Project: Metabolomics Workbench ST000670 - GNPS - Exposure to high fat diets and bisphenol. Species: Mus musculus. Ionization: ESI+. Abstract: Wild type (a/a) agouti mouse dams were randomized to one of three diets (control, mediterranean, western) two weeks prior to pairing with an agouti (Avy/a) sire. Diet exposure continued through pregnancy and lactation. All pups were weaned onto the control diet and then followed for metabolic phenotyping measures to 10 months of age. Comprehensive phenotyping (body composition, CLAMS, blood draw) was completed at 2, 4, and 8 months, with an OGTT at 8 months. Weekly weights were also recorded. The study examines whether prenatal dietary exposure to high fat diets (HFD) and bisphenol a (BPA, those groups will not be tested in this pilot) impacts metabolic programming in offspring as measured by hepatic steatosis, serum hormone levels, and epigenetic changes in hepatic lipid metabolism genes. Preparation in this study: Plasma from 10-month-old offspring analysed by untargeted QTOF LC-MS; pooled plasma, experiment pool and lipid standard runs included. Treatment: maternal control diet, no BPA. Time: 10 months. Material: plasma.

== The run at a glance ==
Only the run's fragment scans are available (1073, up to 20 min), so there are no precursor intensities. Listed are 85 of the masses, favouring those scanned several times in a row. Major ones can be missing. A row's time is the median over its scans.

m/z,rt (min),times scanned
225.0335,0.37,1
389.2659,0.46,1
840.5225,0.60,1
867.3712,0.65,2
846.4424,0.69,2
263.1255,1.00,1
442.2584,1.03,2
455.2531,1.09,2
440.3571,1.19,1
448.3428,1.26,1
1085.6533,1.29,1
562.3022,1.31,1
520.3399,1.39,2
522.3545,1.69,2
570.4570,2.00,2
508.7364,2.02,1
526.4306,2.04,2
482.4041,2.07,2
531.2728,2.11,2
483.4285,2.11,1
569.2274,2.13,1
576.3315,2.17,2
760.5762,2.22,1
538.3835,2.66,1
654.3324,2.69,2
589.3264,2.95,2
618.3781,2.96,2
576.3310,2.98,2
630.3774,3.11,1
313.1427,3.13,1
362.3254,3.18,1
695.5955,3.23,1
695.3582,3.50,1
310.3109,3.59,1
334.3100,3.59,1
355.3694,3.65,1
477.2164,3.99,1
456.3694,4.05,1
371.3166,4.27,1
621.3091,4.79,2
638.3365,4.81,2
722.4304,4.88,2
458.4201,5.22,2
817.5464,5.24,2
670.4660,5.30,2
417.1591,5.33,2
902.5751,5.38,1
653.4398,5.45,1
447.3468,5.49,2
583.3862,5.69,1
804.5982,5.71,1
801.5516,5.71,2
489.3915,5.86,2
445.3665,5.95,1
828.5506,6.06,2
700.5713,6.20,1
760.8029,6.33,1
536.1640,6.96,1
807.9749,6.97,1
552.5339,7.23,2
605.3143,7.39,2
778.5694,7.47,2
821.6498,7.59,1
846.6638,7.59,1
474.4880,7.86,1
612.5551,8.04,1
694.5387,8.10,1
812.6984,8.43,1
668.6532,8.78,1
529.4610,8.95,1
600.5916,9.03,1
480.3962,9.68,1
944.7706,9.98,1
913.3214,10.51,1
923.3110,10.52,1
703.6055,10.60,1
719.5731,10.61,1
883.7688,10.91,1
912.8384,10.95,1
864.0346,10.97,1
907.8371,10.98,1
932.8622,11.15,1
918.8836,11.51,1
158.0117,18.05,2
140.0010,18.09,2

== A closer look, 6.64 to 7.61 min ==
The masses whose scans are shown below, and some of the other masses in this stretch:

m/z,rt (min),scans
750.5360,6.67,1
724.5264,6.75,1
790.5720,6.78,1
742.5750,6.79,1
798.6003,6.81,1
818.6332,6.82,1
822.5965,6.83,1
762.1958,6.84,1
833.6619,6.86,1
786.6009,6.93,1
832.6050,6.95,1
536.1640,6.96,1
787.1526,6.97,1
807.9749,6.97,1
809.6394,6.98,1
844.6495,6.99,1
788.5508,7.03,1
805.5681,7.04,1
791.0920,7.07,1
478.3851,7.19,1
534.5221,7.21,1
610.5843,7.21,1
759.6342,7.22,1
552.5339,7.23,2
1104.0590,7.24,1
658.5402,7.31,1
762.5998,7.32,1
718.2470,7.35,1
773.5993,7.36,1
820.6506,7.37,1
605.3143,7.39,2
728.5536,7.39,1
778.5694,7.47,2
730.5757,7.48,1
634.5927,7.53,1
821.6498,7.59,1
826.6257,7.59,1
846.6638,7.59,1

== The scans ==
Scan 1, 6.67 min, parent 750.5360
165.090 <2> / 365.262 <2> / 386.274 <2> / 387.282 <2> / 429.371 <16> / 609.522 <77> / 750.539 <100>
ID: The ion is C43H77NO7P+.

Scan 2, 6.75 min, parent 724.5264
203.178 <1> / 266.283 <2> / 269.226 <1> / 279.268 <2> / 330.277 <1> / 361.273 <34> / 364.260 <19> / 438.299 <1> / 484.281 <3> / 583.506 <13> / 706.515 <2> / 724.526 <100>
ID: Tentatively the lipid PE O-36:5 (C41H74NO7P, [M+H]+). Estimated probability 0.59.
Fragment ions: 724.526 C41H75NO7P+ precursor; 706.515 C41H73NO6P+ (H2O lost); 583.506 C39H67O3+; 484.281 C25H43NO6P+; 364.260 C18H39NO4P+; 361.273 C23H37O3+; 279.268 C19H35O+; 266.283 C18H36N+

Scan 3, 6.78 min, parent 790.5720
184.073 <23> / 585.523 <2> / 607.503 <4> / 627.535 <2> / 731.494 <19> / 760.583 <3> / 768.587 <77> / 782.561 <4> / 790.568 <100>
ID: Ion formula probably C44H82NNaO7P+. Another ion of the same compound would help confirm this.

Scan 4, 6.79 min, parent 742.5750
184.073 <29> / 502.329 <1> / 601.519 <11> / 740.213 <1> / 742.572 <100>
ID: Lipid PC O-34:3 (C42H80NO7P, [M+H]+); chains and positions are not fixed. Estimated probability 0.99.
Fragment ions: 742.572 C42H81NO7P+ precursor; 601.519 C39H69O4+; 184.073 C5H15NO4P+

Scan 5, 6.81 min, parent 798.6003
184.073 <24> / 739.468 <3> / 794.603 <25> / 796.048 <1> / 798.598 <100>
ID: Ion formula probably C45H85NO8P+.

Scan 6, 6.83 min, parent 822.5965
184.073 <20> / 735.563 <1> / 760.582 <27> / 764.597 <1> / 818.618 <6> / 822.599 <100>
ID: Ion formula probably C47H85NO8P+.

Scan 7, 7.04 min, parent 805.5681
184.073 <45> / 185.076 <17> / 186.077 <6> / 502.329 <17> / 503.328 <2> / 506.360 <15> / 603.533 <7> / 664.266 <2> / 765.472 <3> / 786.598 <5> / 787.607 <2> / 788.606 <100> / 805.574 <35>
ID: Ion formula probably C42H82N2O10P+.

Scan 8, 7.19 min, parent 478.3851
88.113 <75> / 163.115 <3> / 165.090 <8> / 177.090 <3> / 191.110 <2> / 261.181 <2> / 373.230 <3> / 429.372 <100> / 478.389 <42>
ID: Ion formula probably C29H52NO4+.

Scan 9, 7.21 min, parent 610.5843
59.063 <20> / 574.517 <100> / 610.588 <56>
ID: Reads as inorganic or metal-containing ion. Estimated probability 0.80.

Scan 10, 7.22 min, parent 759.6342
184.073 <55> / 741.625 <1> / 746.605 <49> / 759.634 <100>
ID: Lipid SM 38:1;O2 (C43H87N2O6P, [M+H]+); chains and positions are not fixed. Estimated probability 0.97.
Fragment ions: 759.634 C43H88N2O6P+ precursor; 184.073 C5H15NO4P+

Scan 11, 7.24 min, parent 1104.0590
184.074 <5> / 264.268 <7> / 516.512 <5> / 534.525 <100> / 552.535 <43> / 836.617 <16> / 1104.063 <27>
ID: Ion formula probably C70H139N2O6+. Much of the strong signal is not assigned to this ion.

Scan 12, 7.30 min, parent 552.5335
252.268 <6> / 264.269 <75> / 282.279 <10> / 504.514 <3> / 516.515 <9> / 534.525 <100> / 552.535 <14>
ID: Lipid: Cer 18:1;O2/17:0 (C35H69NO3, [M+H]+).
Fragment ions: 552.535 C35H70NO3+ precursor; 534.525 C35H68NO2+ (H2O lost); 516.515 C35H66NO+ (2 H2O lost); 282.279 C18H36NO+; 264.269 C18H34N+; 252.268 C17H34N+

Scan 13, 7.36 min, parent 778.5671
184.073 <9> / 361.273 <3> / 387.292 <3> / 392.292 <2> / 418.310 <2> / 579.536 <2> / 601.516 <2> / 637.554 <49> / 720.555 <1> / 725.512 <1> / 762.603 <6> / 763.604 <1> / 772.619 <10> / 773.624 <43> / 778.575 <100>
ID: The ion is C45H81NO7P+.

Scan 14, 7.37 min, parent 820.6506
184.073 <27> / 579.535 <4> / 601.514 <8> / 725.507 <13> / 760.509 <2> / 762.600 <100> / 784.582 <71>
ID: Ion formula probably C44H91N3O8P+. Another ion of the same compound would help confirm this. Estimated probability 0.53.
Fragment ions: 762.600 C42H85NO8P+ (C2H6N2 lost); 184.073 C5H15NO4P+

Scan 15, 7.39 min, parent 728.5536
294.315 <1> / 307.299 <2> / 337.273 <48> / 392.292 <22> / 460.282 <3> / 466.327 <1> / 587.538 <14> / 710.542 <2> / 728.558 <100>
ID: Tentatively the lipid PE O-36:3 (C41H78NO7P, [M+H]+). Estimated probability 0.52.
Fragment ions: 728.558 C41H79NO7P+ precursor; 587.538 C39H71O3+; 460.282 C23H43NO6P+; 392.292 C20H43NO4P+; 337.273 C21H37O3+

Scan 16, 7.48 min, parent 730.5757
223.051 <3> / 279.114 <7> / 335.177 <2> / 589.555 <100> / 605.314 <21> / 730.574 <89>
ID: Ion formula probably C41H81NO7P+. Estimated probability 0.87. Likely class: Glycerophospholipids.
Fragment ions: 730.574 C41H81NO7P+ precursor; 589.555 C39H73O3+; 279.114 C15H20O3P+

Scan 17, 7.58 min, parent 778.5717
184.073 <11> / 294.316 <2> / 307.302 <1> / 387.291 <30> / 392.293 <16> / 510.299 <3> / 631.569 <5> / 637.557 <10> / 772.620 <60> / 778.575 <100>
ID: Ion formula probably C45H81NO7P+. Estimated probability 0.70.
Fragment ions: 778.575 C45H81NO7P+ precursor; 637.557 C43H73O3+; 510.299 C27H45NO6P+; 387.291 C25H39O3+; 184.073 C5H15NO4P+

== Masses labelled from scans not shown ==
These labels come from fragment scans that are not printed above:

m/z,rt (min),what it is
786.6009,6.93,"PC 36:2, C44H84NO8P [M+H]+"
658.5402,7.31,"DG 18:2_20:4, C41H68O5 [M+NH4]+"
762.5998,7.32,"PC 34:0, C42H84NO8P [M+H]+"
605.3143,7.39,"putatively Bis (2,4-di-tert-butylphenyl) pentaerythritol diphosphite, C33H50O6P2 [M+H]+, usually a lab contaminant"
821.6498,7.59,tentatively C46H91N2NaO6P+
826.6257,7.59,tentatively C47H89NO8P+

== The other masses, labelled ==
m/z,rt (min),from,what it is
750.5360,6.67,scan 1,probably C43H77NO7P+
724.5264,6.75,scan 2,"tentatively PE O-36:5, C41H74NO7P [M+H]+"
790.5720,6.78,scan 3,tentatively C44H82NNaO7P+
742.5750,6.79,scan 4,"PC O-34:3, C42H80NO7P [M+H]+"
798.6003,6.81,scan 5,tentatively C45H85NO8P+
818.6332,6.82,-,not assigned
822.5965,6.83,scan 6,tentatively C47H85NO8P+
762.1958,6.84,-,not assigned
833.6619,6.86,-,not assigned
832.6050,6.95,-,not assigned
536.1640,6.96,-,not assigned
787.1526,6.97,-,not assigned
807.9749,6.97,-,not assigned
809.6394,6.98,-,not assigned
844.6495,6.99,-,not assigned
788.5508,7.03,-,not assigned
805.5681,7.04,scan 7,tentatively C42H82N2O10P+
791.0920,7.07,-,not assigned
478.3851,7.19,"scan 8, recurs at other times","tentatively C29H52NO4+ (perhaps background, or a peak's tail)"
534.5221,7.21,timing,probably [M+H-H2O]+ of the molecule that gives 552.5339 (Cer 18:1;O2/17:0)
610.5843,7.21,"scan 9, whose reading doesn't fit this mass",not assigned
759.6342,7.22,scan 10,"SM 38:1;O2, C43H87N2O6P [M+H]+"
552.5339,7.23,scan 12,"Cer 18:1;O2/17:0, C35H69NO3 [M+H]+"
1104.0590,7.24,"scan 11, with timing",probably [2M+H]+ of the molecule that gives 552.5339 (Cer 18:1;O2/17:0)
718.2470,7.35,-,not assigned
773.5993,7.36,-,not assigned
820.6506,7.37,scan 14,tentatively C44H91N3O8P+
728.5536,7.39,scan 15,"tentatively PE O-36:3, C41H78NO7P [M+H]+"
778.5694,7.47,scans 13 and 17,probably C45H81NO7P+
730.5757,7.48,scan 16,tentatively C41H81NO7P+
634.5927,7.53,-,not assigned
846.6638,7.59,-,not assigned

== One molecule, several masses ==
- At 7.23 min, 3 masses probably come from one molecule, Cer 18:1;O2/17:0 (C35H69NO3): 552.5339 [M+H]+, 534.5221 [M+H-H2O]+ and 1104.0590 [2M+H]+.